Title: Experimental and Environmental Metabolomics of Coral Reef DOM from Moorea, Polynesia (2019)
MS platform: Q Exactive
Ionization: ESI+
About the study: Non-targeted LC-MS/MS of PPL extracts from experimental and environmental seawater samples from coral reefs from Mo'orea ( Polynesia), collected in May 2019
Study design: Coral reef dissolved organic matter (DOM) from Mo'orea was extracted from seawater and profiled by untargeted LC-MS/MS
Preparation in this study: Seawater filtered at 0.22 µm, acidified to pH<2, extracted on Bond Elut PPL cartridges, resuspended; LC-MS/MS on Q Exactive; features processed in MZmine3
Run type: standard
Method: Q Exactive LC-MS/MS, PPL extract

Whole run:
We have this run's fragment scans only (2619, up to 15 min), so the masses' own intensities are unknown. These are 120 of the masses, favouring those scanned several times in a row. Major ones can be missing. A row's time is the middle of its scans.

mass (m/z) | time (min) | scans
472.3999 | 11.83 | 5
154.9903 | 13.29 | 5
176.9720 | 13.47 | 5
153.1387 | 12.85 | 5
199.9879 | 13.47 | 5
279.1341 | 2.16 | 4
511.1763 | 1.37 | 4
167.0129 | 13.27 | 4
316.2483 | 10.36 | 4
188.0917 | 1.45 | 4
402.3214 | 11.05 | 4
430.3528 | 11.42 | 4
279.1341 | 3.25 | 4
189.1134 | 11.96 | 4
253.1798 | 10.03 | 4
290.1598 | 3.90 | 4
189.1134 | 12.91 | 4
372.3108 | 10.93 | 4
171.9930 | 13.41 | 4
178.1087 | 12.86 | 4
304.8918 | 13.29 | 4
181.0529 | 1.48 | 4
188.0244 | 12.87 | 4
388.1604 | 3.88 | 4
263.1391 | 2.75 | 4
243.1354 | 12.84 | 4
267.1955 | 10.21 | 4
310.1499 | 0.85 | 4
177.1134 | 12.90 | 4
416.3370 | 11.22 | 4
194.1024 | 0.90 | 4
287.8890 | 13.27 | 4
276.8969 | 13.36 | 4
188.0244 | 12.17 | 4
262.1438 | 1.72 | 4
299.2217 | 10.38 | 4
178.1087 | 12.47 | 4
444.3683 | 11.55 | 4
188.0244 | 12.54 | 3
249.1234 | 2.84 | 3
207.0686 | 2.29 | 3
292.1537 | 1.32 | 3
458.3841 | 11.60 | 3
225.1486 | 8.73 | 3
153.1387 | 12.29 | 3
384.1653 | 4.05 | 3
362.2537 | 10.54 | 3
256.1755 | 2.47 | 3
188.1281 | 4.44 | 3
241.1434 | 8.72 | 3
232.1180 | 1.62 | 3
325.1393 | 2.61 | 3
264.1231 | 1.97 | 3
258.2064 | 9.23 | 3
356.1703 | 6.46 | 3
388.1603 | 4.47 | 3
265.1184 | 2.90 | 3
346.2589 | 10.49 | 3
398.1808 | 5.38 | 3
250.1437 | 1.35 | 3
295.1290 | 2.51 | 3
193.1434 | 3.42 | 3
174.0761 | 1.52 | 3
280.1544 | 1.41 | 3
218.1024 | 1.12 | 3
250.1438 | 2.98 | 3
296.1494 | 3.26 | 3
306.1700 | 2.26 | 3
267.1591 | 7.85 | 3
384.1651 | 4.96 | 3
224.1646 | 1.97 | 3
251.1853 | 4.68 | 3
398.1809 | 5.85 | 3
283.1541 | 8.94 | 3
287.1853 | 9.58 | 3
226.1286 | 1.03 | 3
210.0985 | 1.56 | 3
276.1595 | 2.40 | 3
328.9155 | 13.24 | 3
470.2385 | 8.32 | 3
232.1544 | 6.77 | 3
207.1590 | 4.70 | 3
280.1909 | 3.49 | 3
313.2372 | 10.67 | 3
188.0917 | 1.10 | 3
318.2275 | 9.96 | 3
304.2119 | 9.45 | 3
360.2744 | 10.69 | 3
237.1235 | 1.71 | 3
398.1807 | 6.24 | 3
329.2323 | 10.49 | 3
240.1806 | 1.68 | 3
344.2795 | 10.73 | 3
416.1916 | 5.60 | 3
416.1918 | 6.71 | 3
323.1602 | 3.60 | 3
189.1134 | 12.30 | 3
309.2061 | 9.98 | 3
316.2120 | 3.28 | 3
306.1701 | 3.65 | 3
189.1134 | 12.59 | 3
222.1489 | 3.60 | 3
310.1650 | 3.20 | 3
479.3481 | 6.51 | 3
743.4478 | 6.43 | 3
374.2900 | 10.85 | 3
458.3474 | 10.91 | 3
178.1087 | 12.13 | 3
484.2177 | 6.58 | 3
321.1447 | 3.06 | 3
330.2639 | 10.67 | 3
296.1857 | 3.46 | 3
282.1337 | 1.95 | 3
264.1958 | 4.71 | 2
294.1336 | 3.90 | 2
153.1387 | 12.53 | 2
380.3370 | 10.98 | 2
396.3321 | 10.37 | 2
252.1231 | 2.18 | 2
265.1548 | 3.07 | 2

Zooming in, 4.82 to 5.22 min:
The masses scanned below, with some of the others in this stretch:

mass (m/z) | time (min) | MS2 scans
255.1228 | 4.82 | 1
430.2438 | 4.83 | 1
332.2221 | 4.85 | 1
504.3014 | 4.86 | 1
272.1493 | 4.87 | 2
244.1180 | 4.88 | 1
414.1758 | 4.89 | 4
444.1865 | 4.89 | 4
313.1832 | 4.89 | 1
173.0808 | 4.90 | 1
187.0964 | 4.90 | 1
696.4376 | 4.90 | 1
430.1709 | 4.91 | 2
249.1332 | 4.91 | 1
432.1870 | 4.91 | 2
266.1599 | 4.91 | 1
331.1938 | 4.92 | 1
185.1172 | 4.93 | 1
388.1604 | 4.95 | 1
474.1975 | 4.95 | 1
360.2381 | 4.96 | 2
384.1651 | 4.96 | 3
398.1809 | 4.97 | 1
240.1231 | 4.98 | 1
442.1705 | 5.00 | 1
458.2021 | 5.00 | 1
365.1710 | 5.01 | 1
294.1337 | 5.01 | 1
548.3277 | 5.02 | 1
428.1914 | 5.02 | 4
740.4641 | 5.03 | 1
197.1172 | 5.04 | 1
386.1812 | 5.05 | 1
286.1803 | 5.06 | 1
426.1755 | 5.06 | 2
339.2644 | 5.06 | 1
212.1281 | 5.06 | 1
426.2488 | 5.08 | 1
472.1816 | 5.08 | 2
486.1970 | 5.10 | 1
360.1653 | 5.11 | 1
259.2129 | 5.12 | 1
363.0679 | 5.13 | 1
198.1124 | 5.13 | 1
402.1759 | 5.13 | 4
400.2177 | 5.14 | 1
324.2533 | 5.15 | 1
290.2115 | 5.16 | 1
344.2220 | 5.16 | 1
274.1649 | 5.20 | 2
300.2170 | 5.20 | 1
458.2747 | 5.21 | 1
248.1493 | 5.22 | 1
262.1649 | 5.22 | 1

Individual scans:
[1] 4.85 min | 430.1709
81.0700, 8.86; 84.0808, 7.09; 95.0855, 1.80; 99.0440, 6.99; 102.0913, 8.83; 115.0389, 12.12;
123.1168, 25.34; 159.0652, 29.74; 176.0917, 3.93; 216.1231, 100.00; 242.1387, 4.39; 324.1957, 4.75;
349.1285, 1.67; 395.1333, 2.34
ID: Composition C19H28NO10+; not identified further. Estimated probability 0.99.
Peaks: 81.0700 = C6H9+ | 99.0440 = C5H7O2+ | 115.0389 = C5H7O3+ | 123.1168 = C9H15+ | 159.0652 = C7H11O4+ | 216.1231 = C10H18NO4+ | 242.1387 = C12H20NO4+

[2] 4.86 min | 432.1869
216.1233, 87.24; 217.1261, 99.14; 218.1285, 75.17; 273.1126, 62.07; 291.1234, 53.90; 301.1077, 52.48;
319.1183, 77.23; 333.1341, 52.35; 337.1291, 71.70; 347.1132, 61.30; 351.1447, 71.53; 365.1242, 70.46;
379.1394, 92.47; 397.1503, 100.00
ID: Composition C19H30NO10+; not identified further. Another ion of the same compound would help confirm this. Estimated probability 0.90.
Peaks: 216.1233 = C10H18NO4+ | 273.1126 = C16H17O4+ | 291.1234 = C16H19O5+ | 301.1077 = C17H17O5+ | 319.1183 = C17H19O6+ | 333.1341 = C18H21O6+ | 337.1291 = C17H21O7+ | 347.1132 = C18H19O7+ | 351.1447 = C18H23O7+ | 365.1242 = C18H21O8+ | 379.1394 = C19H23O8+ loss of 2 H2O + NH3 | 397.1503 = C19H25O9+ loss of H2O + NH3

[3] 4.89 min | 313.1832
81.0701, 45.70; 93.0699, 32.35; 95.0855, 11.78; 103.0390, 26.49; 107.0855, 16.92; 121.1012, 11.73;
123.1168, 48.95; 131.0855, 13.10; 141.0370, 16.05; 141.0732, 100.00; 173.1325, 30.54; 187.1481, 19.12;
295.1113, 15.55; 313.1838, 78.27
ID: Tentative formulas, best first: C17H29O3S+ 0.87. Under C17H29O3S+: peaks explained: 187.1481 C14H19+, 173.1325 C13H17+, 141.0732 C8H13S+, 141.0370 C7H9OS+, 131.0855 C10H11+, 123.1168 C9H15+, 121.1012 C9H13+, 107.0855 C8H11+, 103.0390 C4H7O3+, 95.0855 C7H11+, 93.0699 C7H9+, 81.0701 C6H9+. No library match.

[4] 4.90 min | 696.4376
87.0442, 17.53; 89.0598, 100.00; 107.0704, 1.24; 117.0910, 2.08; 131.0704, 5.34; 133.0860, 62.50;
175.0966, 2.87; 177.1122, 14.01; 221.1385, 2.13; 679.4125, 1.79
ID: [M+NH4]+ of C30H62O16, probably HO-PEG15-OH, OCCOCCOCCOCCOCCOCCOCCOCCOCCOCCOCCOCCOCCOCCOCCO. Estimated probability 0.89.
Peaks: 87.0442 = C4H7O2+ | 89.0598 = C4H9O2+ | 131.0704 = C6H11O3+ | 133.0860 = C6H13O3+ | 177.1122 = C8H17O4+
Ranked candidates for C30H62O16 [M+NH4]+: HO-PEG15-OH, OCCOCCOCCOCCOCCOCCOCCOCCOCCOCCOCCOCCOCCOCCOCCO (89%) | something else (11%)

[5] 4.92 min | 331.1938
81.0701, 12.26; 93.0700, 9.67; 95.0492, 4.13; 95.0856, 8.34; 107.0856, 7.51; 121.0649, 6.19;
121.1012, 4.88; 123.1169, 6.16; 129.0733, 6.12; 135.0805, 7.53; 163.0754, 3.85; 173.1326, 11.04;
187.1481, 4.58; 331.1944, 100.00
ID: Tentative formulas, best first: C17H31O4S+ 0.54. If right, neutral C17H30O4S, [M+H]+. Under C17H31O4S+: assigned ions: 187.1481 C14H19+, 173.1326 C13H17+, 163.0754 C10H11O2+, 135.0805 C9H11O+, 129.0733 C7H13S+, 123.1169 C9H15+, 121.1012 C9H13+, 121.0649 C8H9O+, 107.0856 C8H11+, 95.0856 C7H11+, 95.0492 C6H7O+, 93.0700 C7H9+, 81.0701 C6H9+. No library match.

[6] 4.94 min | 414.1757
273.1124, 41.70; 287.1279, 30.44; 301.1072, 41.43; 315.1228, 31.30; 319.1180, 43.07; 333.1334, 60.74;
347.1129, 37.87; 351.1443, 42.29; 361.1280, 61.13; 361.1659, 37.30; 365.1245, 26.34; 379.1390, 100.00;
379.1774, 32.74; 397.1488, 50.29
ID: Likely formula C19H24O9 ([M+NH4]+, ion C19H28NO9+). Estimated probability 0.96.
Peaks: 273.1124 = C16H17O4+ | 287.1279 = C17H19O4+ | 301.1072 = C17H17O5+ | 315.1228 = C18H19O5+ | 319.1180 = C17H19O6+ | 333.1334 = C18H21O6+ | 347.1129 = C18H19O7+ | 351.1443 = C18H23O7+ loss of CH5NO2 | 361.1280 = C19H21O7+ loss of 2 H2O + NH3 | 379.1390 = C19H23O8+ loss of H2O + NH3 | 397.1488 = C19H25O9+ loss of NH3

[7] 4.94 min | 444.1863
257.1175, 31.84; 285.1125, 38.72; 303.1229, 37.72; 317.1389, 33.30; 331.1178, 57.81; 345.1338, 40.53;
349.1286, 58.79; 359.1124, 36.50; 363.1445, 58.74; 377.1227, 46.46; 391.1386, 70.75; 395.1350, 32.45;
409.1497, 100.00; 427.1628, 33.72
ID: Likely formula C20H26O10 ([M+NH4]+, ion C20H30NO10+). Estimated probability 0.97.
Peaks: 285.1125 = C17H17O4+ | 303.1229 = C17H19O5+ | 317.1389 = C18H21O5+ | 331.1178 = C18H19O6+ | 345.1338 = C19H21O6+ | 349.1286 = C18H21O7+ | 359.1124 = C19H19O7+ | 363.1445 = C19H23O7+ | 377.1227 = C19H21O8+ | 391.1386 = C20H23O8+ loss of 2 H2O + NH3 | 395.1350 = C19H23O9+ | 409.1497 = C20H25O9+ loss of H2O + NH3

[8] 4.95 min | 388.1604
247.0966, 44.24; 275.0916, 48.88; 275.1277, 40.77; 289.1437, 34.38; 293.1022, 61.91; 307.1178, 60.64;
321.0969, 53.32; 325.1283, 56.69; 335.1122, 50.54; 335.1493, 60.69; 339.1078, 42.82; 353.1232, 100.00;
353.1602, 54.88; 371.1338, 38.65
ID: Likely formula C17H22O9 ([M+NH4]+, ion C17H26NO9+). Estimated probability 0.99. Class: Prenol lipids.
Peaks: 247.0966 = C14H15O4+ | 275.0916 = C15H15O5+ | 275.1277 = C16H19O4+ | 293.1022 = C15H17O6+ | 307.1178 = C16H19O6+ | 321.0969 = C16H17O7+ | 325.1283 = C16H21O7+ loss of CH5NO2 | 335.1122 = C17H19O7+ loss of 2 H2O + NH3 | 339.1078 = C16H19O8+ | 353.1232 = C17H21O8+ loss of H2O + NH3 | 371.1338 = C17H23O9+ loss of NH3

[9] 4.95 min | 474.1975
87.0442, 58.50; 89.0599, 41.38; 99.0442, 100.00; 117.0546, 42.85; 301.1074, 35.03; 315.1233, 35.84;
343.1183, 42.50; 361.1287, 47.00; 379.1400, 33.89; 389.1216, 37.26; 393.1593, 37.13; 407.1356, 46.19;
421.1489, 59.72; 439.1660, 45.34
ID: Tentative composition C21H32NO11+. Estimated probability 0.65.
Peaks: 87.0442 = C4H7O2+ | 89.0599 = C4H9O2+ | 99.0442 = C5H7O2+ | 117.0546 = C5H9O3+ | 315.1233 = C18H19O5+ | 343.1183 = C19H19O6+ | 361.1287 = C19H21O7+ | 379.1400 = C19H23O8+ | 421.1489 = C21H25O9+ loss of 2 H2O + NH3

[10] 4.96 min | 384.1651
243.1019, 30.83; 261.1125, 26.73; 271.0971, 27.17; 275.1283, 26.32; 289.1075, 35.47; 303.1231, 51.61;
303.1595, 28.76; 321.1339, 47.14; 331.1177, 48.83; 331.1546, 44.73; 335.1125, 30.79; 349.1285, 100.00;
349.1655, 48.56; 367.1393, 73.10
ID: Composition C18H26NO8+; not identified further. Estimated probability 1.00.
Peaks: 243.1019 = C15H15O3+ | 261.1125 = C15H17O4+ | 271.0971 = C16H15O4+ | 275.1283 = C16H19O4+ | 289.1075 = C16H17O5+ | 303.1231 = C17H19O5+ | 321.1339 = C17H21O6+ loss of CH5NO2 | 331.1177 = C18H19O6+ loss of 2 H2O + NH3 | 335.1125 = C17H19O7+ | 349.1285 = C18H21O7+ loss of H2O + NH3 | 367.1393 = C18H23O8+ loss of NH3

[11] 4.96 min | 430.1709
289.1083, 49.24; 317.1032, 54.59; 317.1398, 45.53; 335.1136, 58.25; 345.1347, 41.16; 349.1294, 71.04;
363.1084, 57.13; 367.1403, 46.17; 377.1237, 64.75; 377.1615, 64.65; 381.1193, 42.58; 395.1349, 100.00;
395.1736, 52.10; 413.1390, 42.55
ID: Composition C19H28NO10+; not identified further. Estimated probability 1.00.
Peaks: 317.1032 = C17H17O6+ | 335.1136 = C17H19O7+ | 349.1294 = C18H21O7+ | 363.1084 = C18H19O8+ | 377.1237 = C19H21O8+ loss of 2 H2O + NH3 | 381.1193 = C18H21O9+ | 395.1349 = C19H23O9+ loss of H2O + NH3

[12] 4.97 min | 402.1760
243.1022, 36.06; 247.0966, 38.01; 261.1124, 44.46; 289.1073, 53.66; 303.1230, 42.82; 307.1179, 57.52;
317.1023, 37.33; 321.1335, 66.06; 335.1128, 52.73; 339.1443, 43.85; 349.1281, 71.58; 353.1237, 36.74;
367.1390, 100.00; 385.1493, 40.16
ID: Likely formula C18H24O9 ([M+NH4]+, ion C18H28NO9+). Estimated probability 0.97.
Peaks: 243.1022 = C15H15O3+ | 261.1124 = C15H17O4+ | 289.1073 = C16H17O5+ | 303.1230 = C17H19O5+ | 307.1179 = C16H19O6+ | 317.1023 = C17H17O6+ | 321.1335 = C17H21O6+ | 335.1128 = C17H19O7+ | 339.1443 = C17H23O7+ loss of CH5NO2 | 349.1281 = C18H21O7+ loss of 2 H2O + NH3 | 353.1237 = C17H21O8+ | 367.1390 = C18H23O8+ loss of H2O + NH3 | 385.1493 = C18H25O9+ loss of NH3

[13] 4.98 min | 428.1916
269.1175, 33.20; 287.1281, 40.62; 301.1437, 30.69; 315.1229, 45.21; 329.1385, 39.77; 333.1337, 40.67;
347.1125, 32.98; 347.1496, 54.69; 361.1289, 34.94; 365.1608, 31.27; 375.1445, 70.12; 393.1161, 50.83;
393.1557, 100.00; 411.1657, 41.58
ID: Likely formula C20H26O9 ([M+NH4]+, ion C20H30NO9+). Estimated probability 0.99.
Peaks: 269.1175 = C17H17O3+ | 287.1281 = C17H19O4+ | 301.1437 = C18H21O4+ | 315.1229 = C18H19O5+ | 329.1385 = C19H21O5+ | 333.1337 = C18H21O6+ | 347.1125 = C18H19O7+ | 347.1496 = C19H23O6+ | 361.1289 = C19H21O7+ | 365.1608 = C19H25O7+ loss of CH5NO2 | 375.1445 = C20H23O7+ loss of 2 H2O + NH3 | 393.1557 = C20H25O8+ loss of H2O + NH3 | 411.1657 = C20H27O9+ loss of NH3

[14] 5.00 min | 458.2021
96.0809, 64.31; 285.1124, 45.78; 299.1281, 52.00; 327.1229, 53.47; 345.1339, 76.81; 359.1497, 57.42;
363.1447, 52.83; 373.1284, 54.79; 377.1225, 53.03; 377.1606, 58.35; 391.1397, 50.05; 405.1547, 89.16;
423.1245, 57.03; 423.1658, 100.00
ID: Composition C21H32NO10+; not identified further. Estimated probability 0.99.
Peaks: 299.1281 = C18H19O4+ | 327.1229 = C19H19O5+ | 345.1339 = C19H21O6+ | 359.1497 = C20H23O6+ | 363.1447 = C19H23O7+ | 373.1284 = C20H21O7+ | 377.1225 = C19H21O8+ | 377.1606 = C20H25O7+ | 391.1397 = C20H23O8+ | 405.1547 = C21H25O8+ loss of 2 H2O + NH3 | 423.1658 = C21H27O9+ loss of H2O + NH3

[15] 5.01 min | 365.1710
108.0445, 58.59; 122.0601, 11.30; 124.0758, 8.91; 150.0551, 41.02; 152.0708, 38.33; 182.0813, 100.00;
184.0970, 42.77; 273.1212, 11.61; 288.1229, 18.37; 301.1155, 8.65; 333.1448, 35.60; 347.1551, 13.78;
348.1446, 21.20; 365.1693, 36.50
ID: Level 4: C18H24N2O6 | [M+H]+.
Peaks: 108.0445 = C6H6NO+ | 122.0601 = C7H8NO+ | 124.0758 = C7H10NO+ | 150.0551 = C8H8NO2+ | 152.0708 = C8H10NO2+ | 182.0813 = C9H12NO3+ | 184.0970 = C9H14NO3+ | 273.1212 = C12H19NO6+• | 288.1229 = C16H18NO4+ loss of C2H7NO2 | 333.1448 = C17H21N2O5+ loss of CH4O | 348.1446 = C18H22NO6+ loss of NH3 | 365.1693 = C18H25N2O6+ (precursor)

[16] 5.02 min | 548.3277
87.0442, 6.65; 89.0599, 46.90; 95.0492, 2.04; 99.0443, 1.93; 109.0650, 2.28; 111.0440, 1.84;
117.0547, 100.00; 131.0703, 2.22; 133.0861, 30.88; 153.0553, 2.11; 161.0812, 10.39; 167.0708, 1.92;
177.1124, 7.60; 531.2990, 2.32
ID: [M+NH4]+ of C23H46O13, probably COC(=O)COCCOCCOCCOCCOCCOCCOCCOCCOCCOCCO. Estimated probability 0.72. Class: Carboxylic acids and derivatives.
Peaks: 87.0442 = C4H7O2+ | 89.0599 = C4H9O2+ | 117.0547 = C5H9O3+ | 133.0861 = C6H13O3+ | 161.0812 = C7H13O4+ | 177.1124 = C8H17O4+
Ranked candidates for C23H46O13 [M+NH4]+: COC(=O)COCCOCCOCCOCCOCCOCCOCCOCCOCCOCCO (72%) | O=C(O)CCOCCOCCOCCOCCOCCOCCOCCOCCOCCOCCO (4%) | something else (24%)

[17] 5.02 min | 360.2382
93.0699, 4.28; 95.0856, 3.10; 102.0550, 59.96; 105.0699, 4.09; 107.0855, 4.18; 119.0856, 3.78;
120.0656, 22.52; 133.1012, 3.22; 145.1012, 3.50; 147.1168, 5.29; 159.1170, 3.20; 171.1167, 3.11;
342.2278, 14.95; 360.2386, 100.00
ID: Likely formula C18H33NO6 ([M+H]+, ion C18H34NO6+). Estimated probability 0.95.
Peaks: 93.0699 = C7H9+ | 95.0856 = C7H11+ | 102.0550 = C4H8NO2+ | 105.0699 = C8H9+ | 107.0855 = C8H11+ | 119.0856 = C9H11+ | 120.0656 = C4H10NO3+ | 133.1012 = C10H13+ | 145.1012 = C11H13+ | 147.1168 = C11H15+ | 159.1170 = C12H15+ | 171.1167 = C13H15+ | 342.2278 = C18H32NO5+ loss of H2O | 360.2386 = C18H34NO6+ (precursor)

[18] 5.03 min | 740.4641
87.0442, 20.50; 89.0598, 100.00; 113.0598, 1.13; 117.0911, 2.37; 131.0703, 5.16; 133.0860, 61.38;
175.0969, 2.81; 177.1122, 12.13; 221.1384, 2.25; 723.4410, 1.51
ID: [M+NH4]+ of C32H66O17, probably HO-PEG16-OH, OCCOCCOCCOCCOCCOCCOCCOCCOCCOCCOCCOCCOCCOCCOCCOCCO. Estimated probability 0.84.
Peaks: 87.0442 = C4H7O2+ | 89.0598 = C4H9O2+ | 131.0703 = C6H11O3+ | 133.0860 = C6H13O3+ | 177.1122 = C8H17O4+
Ranked candidates for C32H66O17 [M+NH4]+: HO-PEG16-OH, OCCOCCOCCOCCOCCOCCOCCOCCOCCOCCOCCOCCOCCOCCOCCOCCO (84%) | something else (16%)

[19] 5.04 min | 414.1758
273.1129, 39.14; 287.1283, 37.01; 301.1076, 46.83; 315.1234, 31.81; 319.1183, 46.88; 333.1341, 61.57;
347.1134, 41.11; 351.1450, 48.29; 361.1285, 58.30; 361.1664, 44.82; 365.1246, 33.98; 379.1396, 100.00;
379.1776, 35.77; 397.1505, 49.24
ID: Likely formula C19H24O9 ([M+NH4]+, ion C19H28NO9+). Estimated probability 0.96.
Peaks: 273.1129 = C16H17O4+ | 287.1283 = C17H19O4+ | 301.1076 = C17H17O5+ | 315.1234 = C18H19O5+ | 319.1183 = C17H19O6+ | 333.1341 = C18H21O6+ | 347.1134 = C18H19O7+ | 351.1450 = C18H23O7+ loss of CH5NO2 | 361.1285 = C19H21O7+ loss of 2 H2O + NH3 | 379.1396 = C19H23O8+ loss of H2O + NH3 | 397.1505 = C19H25O9+ loss of NH3

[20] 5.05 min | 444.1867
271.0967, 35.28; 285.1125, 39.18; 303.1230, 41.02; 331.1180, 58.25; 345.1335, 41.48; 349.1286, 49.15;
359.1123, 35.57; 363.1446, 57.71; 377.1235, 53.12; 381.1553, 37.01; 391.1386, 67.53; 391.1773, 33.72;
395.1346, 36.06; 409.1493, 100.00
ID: Likely formula C20H26O10 ([M+NH4]+, ion C20H30NO10+). Estimated probability 0.96.
Peaks: 285.1125 = C17H17O4+ | 303.1230 = C17H19O5+ | 331.1180 = C18H19O6+ | 345.1335 = C19H21O6+ | 349.1286 = C18H21O7+ | 359.1123 = C19H19O7+ | 363.1446 = C19H23O7+ | 377.1235 = C19H21O8+ | 381.1553 = C19H25O8+ loss of CH5NO2 | 391.1386 = C20H23O8+ loss of 2 H2O + NH3 | 395.1346 = C19H23O9+ | 409.1493 = C20H25O9+ loss of H2O + NH3

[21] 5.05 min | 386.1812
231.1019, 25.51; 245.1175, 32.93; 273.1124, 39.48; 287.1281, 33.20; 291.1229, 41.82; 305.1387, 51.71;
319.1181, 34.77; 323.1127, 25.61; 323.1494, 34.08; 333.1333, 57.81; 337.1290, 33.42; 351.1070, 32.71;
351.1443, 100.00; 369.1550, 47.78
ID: Composition C18H28NO8+; not identified further. Estimated probability 1.00.
Peaks: 245.1175 = C15H17O3+ | 273.1124 = C16H17O4+ | 287.1281 = C17H19O4+ | 291.1229 = C16H19O5+ | 305.1387 = C17H21O5+ | 319.1181 = C17H19O6+ | 323.1127 = C16H19O7+ | 323.1494 = C17H23O6+ loss of CH5NO2 | 333.1333 = C18H21O6+ loss of 2 H2O + NH3 | 337.1290 = C17H21O7+ | 351.1443 = C18H23O7+ loss of H2O + NH3 | 369.1550 = C18H25O8+ loss of NH3

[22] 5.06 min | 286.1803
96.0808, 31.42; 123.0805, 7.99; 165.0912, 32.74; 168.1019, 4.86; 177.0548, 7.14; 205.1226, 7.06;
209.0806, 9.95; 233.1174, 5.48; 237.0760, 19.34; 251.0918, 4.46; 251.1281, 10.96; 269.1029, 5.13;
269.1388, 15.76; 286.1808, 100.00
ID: Tentative composition C18H24NO2+.

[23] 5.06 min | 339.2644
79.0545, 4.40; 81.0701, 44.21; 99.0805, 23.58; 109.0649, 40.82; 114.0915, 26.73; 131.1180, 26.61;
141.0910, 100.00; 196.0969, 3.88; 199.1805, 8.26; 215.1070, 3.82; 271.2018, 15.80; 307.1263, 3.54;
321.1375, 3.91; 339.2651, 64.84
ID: Tentative composition C19H35N2O3+. Estimated probability 0.72.
Peaks: 79.0545 = C6H7+ | 81.0701 = C6H9+ | 99.0805 = C6H11O+ | 109.0649 = C7H9O+ | 114.0915 = C6H12NO+ | 131.1180 = C6H15N2O+ | 141.0910 = C8H13O2+ | 199.1805 = C11H23N2O+ | 271.2018 = C14H27N2O3+ loss of C5H8 | 339.2651 = C19H35N2O3+ (precursor)

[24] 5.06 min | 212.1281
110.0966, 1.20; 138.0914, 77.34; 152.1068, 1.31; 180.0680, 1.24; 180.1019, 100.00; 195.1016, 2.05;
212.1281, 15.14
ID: Likely formula C11H17NO3 ([M+H]+, ion C11H18NO3+). Estimated probability 0.95.
Peaks: 138.0914 = C8H12NO+ loss of C3H6O2 | 180.1019 = C10H14NO2+ loss of CH4O | 212.1281 = C11H18NO3+ (precursor)

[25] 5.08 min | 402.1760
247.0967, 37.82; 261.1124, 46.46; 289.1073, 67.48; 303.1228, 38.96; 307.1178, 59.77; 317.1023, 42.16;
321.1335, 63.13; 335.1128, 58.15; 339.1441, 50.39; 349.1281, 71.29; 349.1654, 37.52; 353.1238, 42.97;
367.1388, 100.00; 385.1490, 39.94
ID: Likely formula C18H24O9 ([M+NH4]+, ion C18H28NO9+). Estimated probability 0.97.
Peaks: 261.1124 = C15H17O4+ | 289.1073 = C16H17O5+ | 303.1228 = C17H19O5+ | 307.1178 = C16H19O6+ | 317.1023 = C17H17O6+ | 321.1335 = C17H21O6+ | 335.1128 = C17H19O7+ | 339.1441 = C17H23O7+ loss of CH5NO2 | 349.1281 = C18H21O7+ loss of 2 H2O + NH3 | 353.1238 = C17H21O8+ | 367.1388 = C18H23O8+ loss of H2O + NH3 | 385.1490 = C18H25O9+ loss of NH3

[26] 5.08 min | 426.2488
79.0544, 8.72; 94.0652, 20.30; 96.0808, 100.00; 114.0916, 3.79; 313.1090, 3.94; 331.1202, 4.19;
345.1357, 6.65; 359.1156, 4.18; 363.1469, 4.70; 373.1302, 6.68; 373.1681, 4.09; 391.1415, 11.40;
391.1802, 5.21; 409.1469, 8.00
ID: Tentative composition C22H36NO7+. The call may need more than this one scan. Estimated probability 0.56.
Peaks: 79.0544 = C6H7+

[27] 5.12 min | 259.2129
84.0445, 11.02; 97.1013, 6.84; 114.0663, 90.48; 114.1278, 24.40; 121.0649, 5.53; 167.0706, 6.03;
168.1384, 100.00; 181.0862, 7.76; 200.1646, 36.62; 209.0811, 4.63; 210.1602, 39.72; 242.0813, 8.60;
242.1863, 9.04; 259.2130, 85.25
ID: Likely formula C12H26N4O2 ([M+H]+, ion C12H27N4O2+). Estimated probability 0.80.
Peaks: 84.0445 = C4H6NO+ | 97.1013 = C7H13+ | 114.0663 = C4H8N3O+ | 114.1278 = C7H16N+ | 121.0649 = C8H9O+ | 168.1384 = C10H18NO+ loss of C2H9N3O | 200.1646 = C11H22NO2+ loss of CH5N3 | 210.1602 = C11H20N3O+ | 242.1863 = C12H24N3O2+ loss of NH3 | 259.2130 = C12H27N4O2+ (precursor)

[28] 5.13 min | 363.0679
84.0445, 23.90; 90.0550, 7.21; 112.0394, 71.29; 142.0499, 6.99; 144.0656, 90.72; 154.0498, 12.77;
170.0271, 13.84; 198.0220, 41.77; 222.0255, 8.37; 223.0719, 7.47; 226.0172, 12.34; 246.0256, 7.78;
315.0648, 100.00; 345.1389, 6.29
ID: Likely formula C13H18N2O6S2 ([M+H]+, ion C13H19N2O6S2+). Estimated probability 0.87.
Peaks: 84.0445 = C4H6NO+ | 90.0550 = C3H8NO2+ | 112.0394 = C5H6NO2+ | 142.0499 = C6H8NO3+ | 144.0656 = C6H10NO3+ | 154.0498 = C7H8NO3+ | 170.0271 = C7H8NO2S+ | 198.0220 = C8H8NO3S+ | 222.0255 = C7H12NO3S2+ | 223.0719 = C10H11N2O4+ | 226.0172 = C9H8NO4S+ | 246.0256 = C9H12NO3S2+ | 315.0648 = C12H15N2O6S+ loss of CH4S

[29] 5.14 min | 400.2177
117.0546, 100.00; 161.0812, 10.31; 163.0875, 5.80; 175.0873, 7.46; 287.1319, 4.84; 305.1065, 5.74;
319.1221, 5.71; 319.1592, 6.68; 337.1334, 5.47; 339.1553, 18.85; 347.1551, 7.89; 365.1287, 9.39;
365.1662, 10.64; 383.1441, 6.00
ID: Tentative composition C16H34NO10+. This scan alone may not settle the call. Estimated probability 0.70.
Peaks: 117.0546 = C5H9O3+ | 161.0812 = C7H13O4+
Ranked candidates for C16H30O10 [M+NH4]+: COC(=O)COCCOCCOCCOCCOCCOCC(=O)OC (21%) | O=C(O)CCOCCOCCOCCOCCOCCOCCC(=O)O (16%) | something else (63%)

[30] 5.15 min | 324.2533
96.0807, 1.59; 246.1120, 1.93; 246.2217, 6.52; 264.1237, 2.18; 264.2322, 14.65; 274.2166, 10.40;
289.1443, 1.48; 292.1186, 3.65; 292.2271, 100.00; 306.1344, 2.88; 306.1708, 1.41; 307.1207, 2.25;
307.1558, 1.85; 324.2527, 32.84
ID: Likely formula C19H33NO3 ([M+H]+, ion C19H34NO3+). Estimated probability 0.73.
Peaks: 246.2217 = C17H28N+ loss of C2H6O3 | 264.2322 = C17H30NO+ loss of C2H4O2 | 274.2166 = C18H28NO+ | 292.2271 = C18H30NO2+ loss of CH4O | 324.2527 = C19H34NO3+ (precursor)

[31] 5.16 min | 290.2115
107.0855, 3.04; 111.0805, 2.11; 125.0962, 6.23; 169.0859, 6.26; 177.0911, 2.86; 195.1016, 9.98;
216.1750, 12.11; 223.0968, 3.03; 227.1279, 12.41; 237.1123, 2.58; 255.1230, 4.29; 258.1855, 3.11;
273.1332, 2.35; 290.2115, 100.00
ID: Tentative composition C18H28NO2+.

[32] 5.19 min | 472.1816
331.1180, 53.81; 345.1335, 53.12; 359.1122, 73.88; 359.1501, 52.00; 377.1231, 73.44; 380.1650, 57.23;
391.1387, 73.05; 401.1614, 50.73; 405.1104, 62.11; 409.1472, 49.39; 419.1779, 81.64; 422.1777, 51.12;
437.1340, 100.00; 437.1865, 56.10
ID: Composition C21H30NO11+; not identified further. Estimated probability 0.99.
Peaks: 331.1180 = C18H19O6+ | 345.1335 = C19H21O6+ | 359.1122 = C19H19O7+ | 359.1501 = C20H23O6+ | 377.1231 = C19H21O8+ | 391.1387 = C20H23O8+ | 419.1779 = C18H29NO10+•

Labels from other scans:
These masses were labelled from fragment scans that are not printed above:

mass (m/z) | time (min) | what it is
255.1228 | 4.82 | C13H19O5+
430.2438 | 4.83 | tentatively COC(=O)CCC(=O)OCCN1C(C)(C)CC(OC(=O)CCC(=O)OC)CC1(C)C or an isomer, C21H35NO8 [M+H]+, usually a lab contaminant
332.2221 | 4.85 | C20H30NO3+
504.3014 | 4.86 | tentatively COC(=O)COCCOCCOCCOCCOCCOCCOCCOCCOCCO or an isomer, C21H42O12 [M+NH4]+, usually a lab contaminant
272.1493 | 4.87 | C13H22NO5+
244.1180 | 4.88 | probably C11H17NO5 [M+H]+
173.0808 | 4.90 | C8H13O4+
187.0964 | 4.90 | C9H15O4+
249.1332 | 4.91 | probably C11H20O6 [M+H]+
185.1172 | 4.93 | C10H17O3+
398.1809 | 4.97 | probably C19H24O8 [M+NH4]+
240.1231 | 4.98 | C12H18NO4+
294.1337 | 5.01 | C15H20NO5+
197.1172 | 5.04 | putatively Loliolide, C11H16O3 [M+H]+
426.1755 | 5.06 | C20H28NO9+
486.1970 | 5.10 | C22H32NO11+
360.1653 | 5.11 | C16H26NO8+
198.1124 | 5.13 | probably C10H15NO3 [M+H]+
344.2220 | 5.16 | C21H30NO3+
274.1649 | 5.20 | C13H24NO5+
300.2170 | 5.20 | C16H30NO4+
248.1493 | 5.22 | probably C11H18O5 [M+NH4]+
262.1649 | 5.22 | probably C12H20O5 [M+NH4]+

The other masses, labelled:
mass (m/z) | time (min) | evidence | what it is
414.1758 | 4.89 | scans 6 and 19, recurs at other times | probably C19H24O9 [M+NH4]+ (perhaps background, or a peak's tail)
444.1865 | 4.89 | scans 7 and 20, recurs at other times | probably C20H26O10 [M+NH4]+ (perhaps background, or a peak's tail)
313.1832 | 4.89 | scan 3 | unlabelled
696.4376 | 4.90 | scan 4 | likely HO-PEG15-OH, C30H62O16 [M+NH4]+, usually a lab contaminant
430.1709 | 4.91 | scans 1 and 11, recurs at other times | C19H28NO10+ (perhaps background, or a peak's tail)
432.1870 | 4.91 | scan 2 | probably C19H30NO10+
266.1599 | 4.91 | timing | probably [M+NH4]+ of the molecule that gives 249.1332 (C11H20O6)
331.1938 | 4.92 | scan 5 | unlabelled
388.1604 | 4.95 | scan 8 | probably C17H22O9 [M+NH4]+
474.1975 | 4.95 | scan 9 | tentatively C21H32NO11+
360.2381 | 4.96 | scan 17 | probably C18H33NO6 [M+H]+
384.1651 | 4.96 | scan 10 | C18H26NO8+
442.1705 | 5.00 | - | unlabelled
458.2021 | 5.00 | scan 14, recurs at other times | C21H32NO10+ (perhaps background, or a peak's tail)
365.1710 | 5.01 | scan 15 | probably C18H24N2O6 [M+H]+
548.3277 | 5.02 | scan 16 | likely COC(=O)COCCOCCOCCOCCOCCOCCOCCOCCOCCOCCO, C23H46O13 [M+NH4]+, usually a lab contaminant
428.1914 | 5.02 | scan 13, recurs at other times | probably C20H26O9 [M+NH4]+ (perhaps background, or a peak's tail)
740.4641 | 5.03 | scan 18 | likely HO-PEG16-OH, C32H66O17 [M+NH4]+, usually a lab contaminant
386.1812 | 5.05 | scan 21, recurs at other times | C18H28NO8+ (perhaps background, or a peak's tail)
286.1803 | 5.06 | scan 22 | tentatively C18H24NO2+
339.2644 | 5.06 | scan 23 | tentatively C19H35N2O3+
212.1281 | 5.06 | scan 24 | probably C11H17NO3 [M+H]+
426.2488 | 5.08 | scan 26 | tentatively C22H36NO7+
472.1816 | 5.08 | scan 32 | C21H30NO11+
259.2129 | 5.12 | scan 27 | probably C12H26N4O2 [M+H]+
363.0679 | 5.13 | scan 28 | probably C13H18N2O6S2 [M+H]+
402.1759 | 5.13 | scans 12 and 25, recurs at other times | probably C18H24O9 [M+NH4]+ (perhaps background, or a peak's tail)
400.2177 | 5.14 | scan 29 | tentatively C16H34NO10+
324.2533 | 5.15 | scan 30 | probably C19H33NO3 [M+H]+
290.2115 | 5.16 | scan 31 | tentatively C18H28NO2+
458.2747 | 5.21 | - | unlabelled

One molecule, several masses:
- At 4.91 min, 2 masses probably come from one molecule, C11H20O6: 249.1332 [M+H]+ and 266.1599 [M+NH4]+.